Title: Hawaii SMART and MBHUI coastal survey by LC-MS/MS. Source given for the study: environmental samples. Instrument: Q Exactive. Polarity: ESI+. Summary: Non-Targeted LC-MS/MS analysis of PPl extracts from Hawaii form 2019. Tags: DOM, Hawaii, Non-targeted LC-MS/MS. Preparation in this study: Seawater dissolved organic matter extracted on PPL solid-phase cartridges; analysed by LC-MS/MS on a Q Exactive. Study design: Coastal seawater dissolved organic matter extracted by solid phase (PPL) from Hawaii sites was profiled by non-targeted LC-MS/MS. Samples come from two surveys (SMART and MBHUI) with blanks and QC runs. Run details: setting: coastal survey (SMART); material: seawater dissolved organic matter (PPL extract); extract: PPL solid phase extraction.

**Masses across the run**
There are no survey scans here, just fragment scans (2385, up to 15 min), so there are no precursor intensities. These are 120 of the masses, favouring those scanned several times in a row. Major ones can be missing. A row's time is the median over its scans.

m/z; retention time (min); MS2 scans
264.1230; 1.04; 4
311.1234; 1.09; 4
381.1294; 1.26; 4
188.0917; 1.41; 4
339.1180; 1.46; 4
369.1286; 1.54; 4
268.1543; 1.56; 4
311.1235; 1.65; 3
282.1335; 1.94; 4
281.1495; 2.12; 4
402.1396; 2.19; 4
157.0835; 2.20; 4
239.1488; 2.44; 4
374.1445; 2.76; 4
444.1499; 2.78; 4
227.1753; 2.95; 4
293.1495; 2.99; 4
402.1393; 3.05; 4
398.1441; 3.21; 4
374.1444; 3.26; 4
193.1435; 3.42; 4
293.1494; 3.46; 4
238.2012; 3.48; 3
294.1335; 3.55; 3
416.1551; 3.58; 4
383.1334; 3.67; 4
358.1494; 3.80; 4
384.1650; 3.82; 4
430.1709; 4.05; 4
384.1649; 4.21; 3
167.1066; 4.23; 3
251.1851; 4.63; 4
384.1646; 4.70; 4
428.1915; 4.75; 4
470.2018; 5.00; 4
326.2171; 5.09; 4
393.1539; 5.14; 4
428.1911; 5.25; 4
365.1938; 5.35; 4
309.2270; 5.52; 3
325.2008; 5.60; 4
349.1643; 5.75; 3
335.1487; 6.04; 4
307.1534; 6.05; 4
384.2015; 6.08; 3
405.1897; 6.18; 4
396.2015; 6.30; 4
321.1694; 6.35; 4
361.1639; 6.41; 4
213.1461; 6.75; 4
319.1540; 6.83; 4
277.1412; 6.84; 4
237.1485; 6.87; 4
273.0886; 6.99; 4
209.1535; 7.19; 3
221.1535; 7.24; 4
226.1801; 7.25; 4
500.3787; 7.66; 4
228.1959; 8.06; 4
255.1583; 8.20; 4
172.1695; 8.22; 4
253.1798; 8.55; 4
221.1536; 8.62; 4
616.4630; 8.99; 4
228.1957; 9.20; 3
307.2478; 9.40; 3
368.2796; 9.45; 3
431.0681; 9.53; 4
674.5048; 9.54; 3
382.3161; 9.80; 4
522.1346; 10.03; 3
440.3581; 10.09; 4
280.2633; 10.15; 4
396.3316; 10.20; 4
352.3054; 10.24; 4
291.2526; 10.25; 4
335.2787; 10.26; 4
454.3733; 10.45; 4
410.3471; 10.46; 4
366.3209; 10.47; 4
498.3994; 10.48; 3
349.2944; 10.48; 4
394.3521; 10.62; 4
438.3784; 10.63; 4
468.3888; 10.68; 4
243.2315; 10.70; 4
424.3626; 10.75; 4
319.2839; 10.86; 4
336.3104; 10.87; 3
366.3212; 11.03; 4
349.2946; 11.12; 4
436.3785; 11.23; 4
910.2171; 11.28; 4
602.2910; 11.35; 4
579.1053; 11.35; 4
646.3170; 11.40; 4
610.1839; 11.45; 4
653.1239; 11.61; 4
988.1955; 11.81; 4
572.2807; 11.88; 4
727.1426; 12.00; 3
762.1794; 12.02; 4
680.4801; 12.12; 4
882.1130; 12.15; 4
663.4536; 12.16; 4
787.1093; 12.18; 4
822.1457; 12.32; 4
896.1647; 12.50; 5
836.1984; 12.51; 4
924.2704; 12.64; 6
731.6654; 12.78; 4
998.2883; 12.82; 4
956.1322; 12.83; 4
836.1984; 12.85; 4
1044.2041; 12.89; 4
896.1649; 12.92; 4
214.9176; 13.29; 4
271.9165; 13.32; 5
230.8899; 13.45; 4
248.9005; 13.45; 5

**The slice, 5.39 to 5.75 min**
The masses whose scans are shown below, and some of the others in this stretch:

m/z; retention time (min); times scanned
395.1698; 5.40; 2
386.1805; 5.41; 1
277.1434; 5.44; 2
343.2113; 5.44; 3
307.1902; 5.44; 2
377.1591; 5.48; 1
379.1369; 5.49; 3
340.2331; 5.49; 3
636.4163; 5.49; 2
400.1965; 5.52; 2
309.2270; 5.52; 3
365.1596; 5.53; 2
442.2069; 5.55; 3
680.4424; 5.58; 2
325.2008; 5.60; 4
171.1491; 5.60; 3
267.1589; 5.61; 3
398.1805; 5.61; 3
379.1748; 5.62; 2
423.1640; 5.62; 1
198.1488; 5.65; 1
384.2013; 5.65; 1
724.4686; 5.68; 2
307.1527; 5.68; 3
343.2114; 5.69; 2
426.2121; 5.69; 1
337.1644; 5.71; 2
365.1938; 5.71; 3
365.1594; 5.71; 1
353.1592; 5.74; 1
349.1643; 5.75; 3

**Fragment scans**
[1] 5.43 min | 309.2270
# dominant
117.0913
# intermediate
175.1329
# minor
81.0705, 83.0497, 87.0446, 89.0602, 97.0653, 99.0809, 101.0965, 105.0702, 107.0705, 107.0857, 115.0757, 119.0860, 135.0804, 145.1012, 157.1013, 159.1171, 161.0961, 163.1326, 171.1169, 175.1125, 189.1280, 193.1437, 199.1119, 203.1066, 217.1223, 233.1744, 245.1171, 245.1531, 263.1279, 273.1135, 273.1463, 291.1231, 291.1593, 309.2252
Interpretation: Ion C15H33O6+, likely [M+H]+ of C15H32O6; structure open. Likely class: Organooxygen compounds.
Peak formulas, by exact mass:
309.2252 = C15H33O6+ (precursor)
175.1329 = C9H19O3+ (loss of C6H14O3)
117.0913 = C6H13O2+ (loss of C9H20O4)
115.0757 = C6H11O2+
99.0809 = C6H11O+
Possible structures for C15H32O6 [M+H]+ (probability):
0.19 PPG (5), CC(O)COC(C)COC(C)COC(C)COC(C)CO
0.10 OCCCOCCCOCCCOCCCOCCCO
0.08 CC(O)COCC(C)OC(C)COCC(C)OC(C)CO
0.05 CC(O)COC(C)COCC(C)OCC(C)OCC(C)O
0.03 CC(O)COCC(C)OCC(C)OCC(C)OCC(C)O (in silico)
0.55 not listed

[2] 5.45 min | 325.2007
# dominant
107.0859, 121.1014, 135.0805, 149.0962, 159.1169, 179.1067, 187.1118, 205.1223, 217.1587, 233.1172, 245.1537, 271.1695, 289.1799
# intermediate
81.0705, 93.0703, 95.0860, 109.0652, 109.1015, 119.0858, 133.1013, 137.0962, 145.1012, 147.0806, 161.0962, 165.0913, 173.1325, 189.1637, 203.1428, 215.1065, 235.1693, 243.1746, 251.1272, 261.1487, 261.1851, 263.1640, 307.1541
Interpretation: Composition C18H29O5+; not identified further.
Peak formulas, by exact mass:
289.1799 = C18H25O3+ (loss of 2 H2O)
271.1695 = C18H23O2+ (loss of 3 H2O)
261.1851 = C17H25O2+ (loss of CH2O2 + H2O)
261.1487 = C16H21O3+
245.1537 = C16H21O2+
243.1746 = C17H23O+
235.1693 = C15H23O2+ (loss of C3H6O3)
217.1587 = C15H21O+ (loss of C3H8O4)
205.1223 = C13H17O2+ (loss of C5H12O3)
203.1428 = C14H19O+ (loss of C4H10O4)
189.1637 = C14H21+ (loss of C4H8O5)
179.1067 = C11H15O2+ (loss of C7H14O3)
173.1325 = C13H17+ (loss of C5H12O5)
165.0913 = C10H13O2+ (loss of C8H16O3)
161.0962 = C11H13O+ (loss of C7H16O4)
159.1169 = C12H15+ (loss of C6H14O5)
149.0962 = C10H13O+ (loss of C8H16O4)
147.0806 = C10H11O+ (loss of C8H18O4)
145.1012 = C11H13+ (loss of C7H16O5)
137.0962 = C9H13O+ (loss of C9H16O4)
135.0805 = C9H11O+ (loss of C9H18O4)
133.1013 = C10H13+ (loss of C8H16O5)
121.1014 = C9H13+
119.0858 = C9H11+
109.1015 = C8H13+
109.0652 = C7H9O+
107.0859 = C8H11+
95.0860 = C7H11+
93.0703 = C7H9+
81.0705 = C6H9+

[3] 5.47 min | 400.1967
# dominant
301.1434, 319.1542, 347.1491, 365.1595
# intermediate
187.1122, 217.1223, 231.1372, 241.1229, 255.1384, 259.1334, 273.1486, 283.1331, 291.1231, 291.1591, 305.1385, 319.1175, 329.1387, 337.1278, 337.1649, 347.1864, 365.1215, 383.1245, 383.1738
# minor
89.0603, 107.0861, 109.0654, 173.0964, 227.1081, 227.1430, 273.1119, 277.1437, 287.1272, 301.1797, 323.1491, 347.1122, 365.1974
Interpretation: Ion C19H30NO8+, likely [M+NH4]+ of C19H26O8; structure open.
Peak formulas, by exact mass:
365.1595 = C19H25O7+ (loss of H2O + NH3)
347.1491 = C19H23O6+ (loss of 2 H2O + NH3)
337.1649 = C18H25O6+ (loss of CH5NO2)
329.1387 = C19H21O5+
323.1491 = C17H23O6+ (loss of C2H7NO2)
319.1542 = C18H23O5+
319.1175 = C17H19O6+
305.1385 = C17H21O5+
301.1434 = C18H21O4+
291.1591 = C17H23O4+ (loss of C2H7NO4)
291.1231 = C16H19O5+
283.1331 = C18H19O3+
277.1437 = C16H21O4+ (loss of C3H9NO4)
273.1486 = C17H21O3+
259.1334 = C16H19O3+
255.1384 = C17H19O2+
241.1229 = C16H17O2+
227.1430 = C16H19O+
217.1223 = C14H17O2+ (loss of C5H13NO6)
187.1122 = C13H15O+
173.0964 = C12H13O+
109.0654 = C7H9O+
107.0861 = C8H11+
89.0603 = C4H9O2+

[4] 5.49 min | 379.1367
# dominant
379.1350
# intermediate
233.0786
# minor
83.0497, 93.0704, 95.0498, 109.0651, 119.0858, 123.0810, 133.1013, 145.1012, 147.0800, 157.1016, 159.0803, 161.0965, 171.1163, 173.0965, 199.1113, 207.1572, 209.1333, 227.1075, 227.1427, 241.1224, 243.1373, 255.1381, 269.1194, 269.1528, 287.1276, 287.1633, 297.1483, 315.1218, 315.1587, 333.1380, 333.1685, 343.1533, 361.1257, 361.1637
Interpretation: Precursor loses CH2O2 + H2O to 315.1218. Fragments with one fitting formula: 157.1016 C12H13+, 145.1012 C11H13+, 133.1013 C10H13+, 123.0810 C8H11O+, 119.0858 C9H11+, 109.0651 C7H9O+, 95.0498 C6H7O+, 93.0704 C7H9+, 83.0497 C5H7O+.

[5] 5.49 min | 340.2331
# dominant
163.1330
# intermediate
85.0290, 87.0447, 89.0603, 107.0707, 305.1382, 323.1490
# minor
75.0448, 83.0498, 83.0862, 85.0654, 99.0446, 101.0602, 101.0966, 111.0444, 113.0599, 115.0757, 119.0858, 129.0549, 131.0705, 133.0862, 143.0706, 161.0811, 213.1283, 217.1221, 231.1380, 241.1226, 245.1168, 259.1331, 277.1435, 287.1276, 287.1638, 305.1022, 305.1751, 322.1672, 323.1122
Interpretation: Ion C15H34NO7+, likely [M+NH4]+ of C15H30O7; structure open. Likely class: Organooxygen compounds.
Peak formulas, by exact mass:
163.1330 = C8H19O3+ (loss of C7H15NO4)
161.0811 = C7H13O4+
143.0706 = C7H11O3+
131.0705 = C6H11O3+
129.0549 = C6H9O3+
111.0444 = C6H7O2+
107.0707 = C4H11O3+
101.0966 = C6H13O+
101.0602 = C5H9O2+
99.0446 = C5H7O2+
89.0603 = C4H9O2+
87.0447 = C4H7O2+
85.0654 = C5H9O+
85.0290 = C4H5O2+
83.0498 = C5H7O+

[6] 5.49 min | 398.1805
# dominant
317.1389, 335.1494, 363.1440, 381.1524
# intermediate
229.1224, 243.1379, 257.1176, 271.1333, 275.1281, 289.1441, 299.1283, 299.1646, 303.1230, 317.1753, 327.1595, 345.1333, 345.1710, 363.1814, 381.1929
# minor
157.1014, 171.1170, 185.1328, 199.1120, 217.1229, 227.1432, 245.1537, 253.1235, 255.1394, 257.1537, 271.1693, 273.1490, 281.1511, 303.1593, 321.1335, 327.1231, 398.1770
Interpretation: Ion C19H28NO8+, likely [M+NH4]+ of C19H24O8; structure open.
Peak formulas, by exact mass:
363.1440 = C19H23O7+ (loss of H2O + NH3)
345.1333 = C19H21O6+ (loss of 2 H2O + NH3)
335.1494 = C18H23O6+ (loss of CH5NO2)
327.1231 = C19H19O5+
321.1335 = C17H21O6+ (loss of C2H7NO2)
317.1389 = C18H21O5+
303.1593 = C18H23O4+ (loss of CH5NO4)
303.1230 = C17H19O5+
299.1283 = C18H19O4+
289.1441 = C17H21O4+ (loss of C2H7NO4)
275.1281 = C16H19O4+ (loss of C3H9NO4)
273.1490 = C17H21O3+ (loss of C2H7NO5)
271.1693 = C18H23O2+ (loss of CH5NO6)
271.1333 = C17H19O3+
257.1537 = C17H21O2+ (loss of C2H7NO6)
257.1176 = C16H17O3+
255.1394 = C17H19O2+
253.1235 = C17H17O2+
245.1537 = C16H21O2+ (loss of C3H7NO6)
243.1379 = C16H19O2+ (loss of C3H9NO6)
229.1224 = C15H17O2+ (loss of C4H11NO6)
227.1432 = C16H19O+ (loss of C3H9NO7)
217.1229 = C14H17O2+ (loss of C5H11NO6)
199.1120 = C14H15O+ (loss of C5H13NO7)
185.1328 = C14H17+
171.1170 = C13H15+
157.1014 = C12H13+

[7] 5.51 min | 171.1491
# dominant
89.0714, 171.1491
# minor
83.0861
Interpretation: Ion C9H19N2O+, likely [M+H]+ of C9H18N2O; structure open.
Peak formulas, by exact mass:
171.1491 = C9H19N2O+ (precursor)
89.0714 = C3H9N2O+ (loss of C6H10)
83.0861 = C6H11+ (loss of C3H8N2O)
Possible structures for C9H18N2O [M+H]+ (probability):
0.08 2-amino-N-cyclohexylpropanamide, CC(N)C(=O)NC1CCCCC1
0.04 2-(methylamino)-N-(1-methylcyclopentyl)acetamide, CNCC(=O)NC1(C)CCCC1
0.04 1-Cyclohexyl-3-ethylurea, CCNC(=O)NC1CCCCC1
0.84 not listed

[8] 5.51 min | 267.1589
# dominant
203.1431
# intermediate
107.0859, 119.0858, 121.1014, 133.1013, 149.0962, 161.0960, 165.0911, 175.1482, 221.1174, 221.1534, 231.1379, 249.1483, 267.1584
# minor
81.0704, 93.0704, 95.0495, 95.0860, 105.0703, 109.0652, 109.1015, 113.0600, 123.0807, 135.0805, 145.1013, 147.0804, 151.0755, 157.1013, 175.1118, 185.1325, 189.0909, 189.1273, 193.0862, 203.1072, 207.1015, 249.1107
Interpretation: Composition C15H23O4+; not identified further. Likely class: Prenol lipids.
Peak formulas, by exact mass:
267.1584 = C15H23O4+ (precursor)
231.1379 = C15H19O2+ (loss of 2 H2O)
221.1534 = C14H21O2+ (loss of CH2O2)
221.1174 = C13H17O3+ (loss of C2H6O)
207.1015 = C12H15O3+ (loss of C3H8O)
203.1431 = C14H19O+ (loss of CH2O2 + H2O)
203.1072 = C13H15O2+
193.0862 = C11H13O3+ (loss of C4H10O)
189.1273 = C13H17O+ (loss of C2H6O3)
189.0909 = C12H13O2+
185.1325 = C14H17+
175.1482 = C13H19+ (loss of C2H4O4)
175.1118 = C12H15O+ (loss of C3H8O3)
165.0911 = C10H13O2+ (loss of C5H10O2)
161.0960 = C11H13O+ (loss of C4H10O3)
157.1013 = C12H13+
151.0755 = C9H11O2+ (loss of C6H12O2)
149.0962 = C10H13O+ (loss of C5H10O3)
147.0804 = C10H11O+ (loss of C5H12O3)
145.1013 = C11H13+ (loss of C4H10O4)
135.0805 = C9H11O+ (loss of C6H12O3)
133.1013 = C10H13+ (loss of C5H10O4)
123.0807 = C8H11O+ (loss of C7H12O3)
121.1014 = C9H13+ (loss of C6H10O4)
119.0858 = C9H11+ (loss of C6H12O4)
113.0600 = C6H9O2+ (loss of C9H14O2)
109.1015 = C8H13+ (loss of C7H10O4)
109.0652 = C7H9O+ (loss of C8H14O3)
107.0859 = C8H11+ (loss of C7H12O4)
105.0703 = C8H9+ (loss of C7H14O4)
95.0860 = C7H11+ (loss of C8H12O4)
95.0495 = C6H7O+ (loss of C9H16O3)
93.0704 = C7H9+ (loss of C8H14O4)
81.0704 = C6H9+ (loss of C9H14O4)

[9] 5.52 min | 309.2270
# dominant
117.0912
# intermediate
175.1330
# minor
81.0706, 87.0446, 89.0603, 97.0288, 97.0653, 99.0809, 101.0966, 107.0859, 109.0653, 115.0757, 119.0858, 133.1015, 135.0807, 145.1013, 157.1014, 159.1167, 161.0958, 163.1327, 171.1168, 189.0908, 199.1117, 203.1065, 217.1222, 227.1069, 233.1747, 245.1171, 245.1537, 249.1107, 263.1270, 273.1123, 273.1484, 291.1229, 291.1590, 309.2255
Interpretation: Ion C15H33O6+, likely [M+H]+ of C15H32O6; structure open.
Peak formulas, by exact mass:
309.2255 = C15H33O6+ (precursor)
175.1330 = C9H19O3+ (loss of C6H14O3)
163.1327 = C8H19O3+ (loss of C7H14O3)
157.1014 = C12H13+
145.1013 = C11H13+
117.0912 = C6H13O2+ (loss of C9H20O4)
115.0757 = C6H11O2+
99.0809 = C6H11O+
97.0653 = C6H9O+
89.0603 = C4H9O2+
87.0446 = C4H7O2+
81.0706 = C6H9+

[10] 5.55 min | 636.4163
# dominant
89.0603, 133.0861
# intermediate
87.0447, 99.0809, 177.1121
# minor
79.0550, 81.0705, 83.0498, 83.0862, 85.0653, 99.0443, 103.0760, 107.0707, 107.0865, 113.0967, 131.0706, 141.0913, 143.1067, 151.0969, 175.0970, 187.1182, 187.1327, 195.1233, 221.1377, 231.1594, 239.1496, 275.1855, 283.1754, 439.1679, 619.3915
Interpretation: Ion C28H62NO14+, likely [M+NH4]+ of C28H58O14; structure open.
Peak formulas, by exact mass:
619.3915 = C28H59O14+ (loss of NH3)
239.1496 = C10H23O6+
231.1594 = C12H23O4+
195.1233 = C8H19O5+
187.1327 = C10H19O3+
177.1121 = C8H17O4+
143.1067 = C8H15O2+
133.0861 = C6H13O3+
131.0706 = C6H11O3+
99.0809 = C6H11O+
89.0603 = C4H9O2+
87.0447 = C4H7O2+
81.0705 = C6H9+

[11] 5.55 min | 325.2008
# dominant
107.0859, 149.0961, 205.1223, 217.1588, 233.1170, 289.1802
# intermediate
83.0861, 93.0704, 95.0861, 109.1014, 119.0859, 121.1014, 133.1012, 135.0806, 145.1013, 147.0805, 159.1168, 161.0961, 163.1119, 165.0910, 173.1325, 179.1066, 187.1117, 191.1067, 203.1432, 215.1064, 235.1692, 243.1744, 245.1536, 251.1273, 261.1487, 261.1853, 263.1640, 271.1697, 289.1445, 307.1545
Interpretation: Composition C18H29O5+; not identified further.
Peak formulas, by exact mass:
289.1802 = C18H25O3+ (loss of 2 H2O)
271.1697 = C18H23O2+ (loss of 3 H2O)
263.1640 = C16H23O3+ (loss of C2H6O2)
261.1853 = C17H25O2+ (loss of CH2O2 + H2O)
261.1487 = C16H21O3+
245.1536 = C16H21O2+
243.1744 = C17H23O+
235.1692 = C15H23O2+ (loss of C3H6O3)
217.1588 = C15H21O+ (loss of C3H8O4)
205.1223 = C13H17O2+ (loss of C5H12O3)
203.1432 = C14H19O+ (loss of C4H10O4)
191.1067 = C12H15O2+ (loss of C6H14O3)
179.1066 = C11H15O2+ (loss of C7H14O3)
173.1325 = C13H17+ (loss of C5H12O5)
165.0910 = C10H13O2+ (loss of C8H16O3)
163.1119 = C11H15O+ (loss of C7H14O4)
161.0961 = C11H13O+ (loss of C7H16O4)
159.1168 = C12H15+ (loss of C6H14O5)
149.0961 = C10H13O+ (loss of C8H16O4)
147.0805 = C10H11O+ (loss of C8H18O4)
145.1013 = C11H13+ (loss of C7H16O5)
135.0806 = C9H11O+ (loss of C9H18O4)
133.1012 = C10H13+ (loss of C8H16O5)
121.1014 = C9H13+
119.0859 = C9H11+
109.1014 = C8H13+
107.0859 = C8H11+
95.0861 = C7H11+
93.0704 = C7H9+
83.0861 = C6H11+

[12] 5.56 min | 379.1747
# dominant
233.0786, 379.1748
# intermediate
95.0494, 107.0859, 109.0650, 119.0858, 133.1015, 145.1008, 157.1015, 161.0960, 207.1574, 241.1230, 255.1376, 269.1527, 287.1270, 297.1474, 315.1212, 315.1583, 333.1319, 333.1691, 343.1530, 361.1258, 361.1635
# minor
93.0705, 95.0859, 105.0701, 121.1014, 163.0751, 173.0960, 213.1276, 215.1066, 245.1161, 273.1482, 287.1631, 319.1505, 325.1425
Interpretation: Composition C20H27O7+; not identified further. This scan alone may not settle the call.

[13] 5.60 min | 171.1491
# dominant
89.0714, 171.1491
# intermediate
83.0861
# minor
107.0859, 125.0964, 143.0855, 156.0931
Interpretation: Ion C9H19N2O+, likely [M+H]+ of C9H18N2O; structure open.
Peak formulas, by exact mass:
171.1491 = C9H19N2O+ (precursor)
89.0714 = C3H9N2O+ (loss of C6H10)
83.0861 = C6H11+ (loss of C3H8N2O)
Possible structures for C9H18N2O [M+H]+ (probability):
0.08 2-amino-N-cyclohexylpropanamide, CC(N)C(=O)NC1CCCCC1
0.04 2-(methylamino)-N-(1-methylcyclopentyl)acetamide, CNCC(=O)NC1(C)CCCC1
0.04 1-Cyclohexyl-3-ethylurea, CCNC(=O)NC1CCCCC1
0.84 not listed

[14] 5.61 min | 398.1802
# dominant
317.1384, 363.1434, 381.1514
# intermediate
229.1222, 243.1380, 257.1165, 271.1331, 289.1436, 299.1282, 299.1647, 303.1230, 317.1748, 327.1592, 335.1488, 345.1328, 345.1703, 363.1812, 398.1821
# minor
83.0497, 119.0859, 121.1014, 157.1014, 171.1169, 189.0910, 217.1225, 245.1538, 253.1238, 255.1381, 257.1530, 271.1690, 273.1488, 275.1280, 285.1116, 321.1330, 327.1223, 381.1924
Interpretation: Ion C19H28NO8+, likely [M+NH4]+ of C19H24O8; structure open.

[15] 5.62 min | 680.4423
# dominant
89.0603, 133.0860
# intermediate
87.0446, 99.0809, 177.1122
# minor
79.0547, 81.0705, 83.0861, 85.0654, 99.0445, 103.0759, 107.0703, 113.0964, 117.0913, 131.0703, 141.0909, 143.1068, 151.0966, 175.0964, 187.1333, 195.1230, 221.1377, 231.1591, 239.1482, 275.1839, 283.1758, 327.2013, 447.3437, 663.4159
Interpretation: [M+NH4]+ of C30H62O15; a weak lead is OCCOCCOCCOCCOCCOCCOCCCCOCCOCCOCCOCCOCCOCCOCCO or something close to it. Likely class: Organooxygen compounds.
Peak formulas, by exact mass:
663.4159 = C30H63O15+ (loss of NH3)
177.1122 = C8H17O4+
143.1068 = C8H15O2+
133.0860 = C6H13O3+
131.0703 = C6H11O3+
99.0809 = C6H11O+
89.0603 = C4H9O2+
87.0446 = C4H7O2+
81.0705 = C6H9+

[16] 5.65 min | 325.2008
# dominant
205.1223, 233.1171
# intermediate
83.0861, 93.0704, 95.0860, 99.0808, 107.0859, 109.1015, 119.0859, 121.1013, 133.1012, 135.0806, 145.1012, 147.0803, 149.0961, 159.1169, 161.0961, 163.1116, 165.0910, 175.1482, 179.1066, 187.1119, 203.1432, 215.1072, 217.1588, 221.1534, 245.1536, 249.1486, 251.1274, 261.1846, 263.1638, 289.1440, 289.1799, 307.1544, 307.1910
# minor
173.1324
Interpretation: Composition C18H29O5+; not identified further.
Peak formulas, by exact mass:
307.1910 = C18H27O4+ (loss of H2O)
289.1799 = C18H25O3+ (loss of 2 H2O)
249.1486 = C15H21O3+ (loss of C3H8O2)
245.1536 = C16H21O2+
221.1534 = C14H21O2+ (loss of C4H8O3)
217.1588 = C15H21O+ (loss of C3H8O4)
205.1223 = C13H17O2+ (loss of C5H12O3)
203.1432 = C14H19O+ (loss of C4H10O4)
179.1066 = C11H15O2+ (loss of C7H14O3)
175.1482 = C13H19+ (loss of C5H10O5)
173.1324 = C13H17+ (loss of C5H12O5)
165.0910 = C10H13O2+ (loss of C8H16O3)
163.1116 = C11H15O+ (loss of C7H14O4)
161.0961 = C11H13O+ (loss of C7H16O4)
159.1169 = C12H15+ (loss of C6H14O5)
149.0961 = C10H13O+ (loss of C8H16O4)
147.0803 = C10H11O+ (loss of C8H18O4)
145.1012 = C11H13+ (loss of C7H16O5)
135.0806 = C9H11O+ (loss of C9H18O4)
133.1012 = C10H13+ (loss of C8H16O5)
121.1013 = C9H13+
119.0859 = C9H11+
109.1015 = C8H13+
107.0859 = C8H11+
99.0808 = C6H11O+
95.0860 = C7H11+
93.0704 = C7H9+
83.0861 = C6H11+

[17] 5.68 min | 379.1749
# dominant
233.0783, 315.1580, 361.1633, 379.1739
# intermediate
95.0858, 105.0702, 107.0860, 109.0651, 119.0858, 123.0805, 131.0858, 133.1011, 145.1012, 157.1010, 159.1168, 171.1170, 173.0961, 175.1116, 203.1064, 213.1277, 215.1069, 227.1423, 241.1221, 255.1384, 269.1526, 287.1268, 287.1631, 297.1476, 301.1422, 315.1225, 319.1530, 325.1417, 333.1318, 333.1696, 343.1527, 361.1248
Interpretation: Composition C20H27O7+; not identified further. This scan alone may not settle the call.

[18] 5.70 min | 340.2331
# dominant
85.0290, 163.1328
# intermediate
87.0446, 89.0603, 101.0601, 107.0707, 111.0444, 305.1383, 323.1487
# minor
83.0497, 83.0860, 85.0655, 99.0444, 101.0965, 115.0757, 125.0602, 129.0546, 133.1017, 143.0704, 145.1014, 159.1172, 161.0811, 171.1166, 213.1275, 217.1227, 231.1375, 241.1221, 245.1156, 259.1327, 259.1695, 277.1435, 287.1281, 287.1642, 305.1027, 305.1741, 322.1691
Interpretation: Ion C15H34NO7+, likely [M+NH4]+ of C15H30O7; structure open.
Peak formulas, by exact mass:
171.1166 = C13H15+
163.1328 = C8H19O3+ (loss of C7H15NO4)
161.0811 = C7H13O4+
145.1014 = C11H13+
143.0704 = C7H11O3+
133.1017 = C10H13+
129.0546 = C6H9O3+
115.0757 = C6H11O2+
111.0444 = C6H7O2+
107.0707 = C4H11O3+
101.0965 = C6H13O+
101.0601 = C5H9O2+
99.0444 = C5H7O2+
89.0603 = C4H9O2+
87.0446 = C4H7O2+
85.0655 = C5H9O+
85.0290 = C4H5O2+
83.0497 = C5H7O+

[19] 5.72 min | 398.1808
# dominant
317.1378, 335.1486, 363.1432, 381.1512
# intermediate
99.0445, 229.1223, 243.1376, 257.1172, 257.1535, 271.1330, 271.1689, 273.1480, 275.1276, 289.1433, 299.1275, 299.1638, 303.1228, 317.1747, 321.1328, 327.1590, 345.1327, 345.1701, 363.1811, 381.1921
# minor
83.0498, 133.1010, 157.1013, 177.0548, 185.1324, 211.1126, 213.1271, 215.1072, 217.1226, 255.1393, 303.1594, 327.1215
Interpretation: Ion C19H28NO8+, likely [M+NH4]+ of C19H24O8; structure open.

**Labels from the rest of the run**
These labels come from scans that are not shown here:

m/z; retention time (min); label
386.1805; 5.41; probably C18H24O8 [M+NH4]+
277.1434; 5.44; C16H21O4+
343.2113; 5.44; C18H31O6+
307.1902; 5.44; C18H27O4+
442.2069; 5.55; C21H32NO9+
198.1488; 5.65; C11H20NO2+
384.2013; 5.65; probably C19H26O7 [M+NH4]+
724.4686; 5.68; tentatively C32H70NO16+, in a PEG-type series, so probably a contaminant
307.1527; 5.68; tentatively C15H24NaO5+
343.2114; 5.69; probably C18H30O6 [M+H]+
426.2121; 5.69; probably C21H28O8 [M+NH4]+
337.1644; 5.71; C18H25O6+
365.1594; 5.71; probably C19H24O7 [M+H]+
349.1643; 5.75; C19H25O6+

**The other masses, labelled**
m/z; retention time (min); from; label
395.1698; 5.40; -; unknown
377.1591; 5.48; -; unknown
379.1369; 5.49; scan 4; unknown
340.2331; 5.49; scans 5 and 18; probably C15H30O7 [M+NH4]+
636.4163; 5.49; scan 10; probably C28H58O14 [M+NH4]+, in a PEG-type series, so probably a contaminant
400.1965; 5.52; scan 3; probably C19H26O8 [M+NH4]+
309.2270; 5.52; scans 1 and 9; probably C15H32O6 [M+H]+
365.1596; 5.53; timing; probably [M+H-H2O]+ of the molecule that gives 400.1965 (C19H26O8)
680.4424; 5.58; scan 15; tentatively OCCOCCOCCOCCOCCOCCOCCCCOCCOCCOCCOCCOCCOCCOCCO or an isomer, C30H62O15 [M+NH4]+, usually a lab contaminant
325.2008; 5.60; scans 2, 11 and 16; C18H29O5+
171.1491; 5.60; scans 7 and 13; probably C9H18N2O [M+H]+
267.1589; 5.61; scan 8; C15H23O4+
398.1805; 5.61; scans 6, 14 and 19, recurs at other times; probably C19H24O8 [M+NH4]+ (perhaps background, or a peak's tail)
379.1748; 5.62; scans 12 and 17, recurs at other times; probably C20H27O7+ (perhaps background, or a peak's tail)
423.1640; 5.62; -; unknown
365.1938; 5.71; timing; probably [M+Na]+ of the molecule that gives 343.2114 (C18H30O6)
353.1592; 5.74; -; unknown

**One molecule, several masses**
- At 5.52 min, 2 masses probably come from one molecule, C19H26O8: 400.1965 [M+NH4]+ and 365.1596 [M+H-H2O]+.
- At 5.69 min, 2 masses probably come from one molecule, C18H30O6: 343.2114 [M+H]+ and 365.1938 [M+Na]+.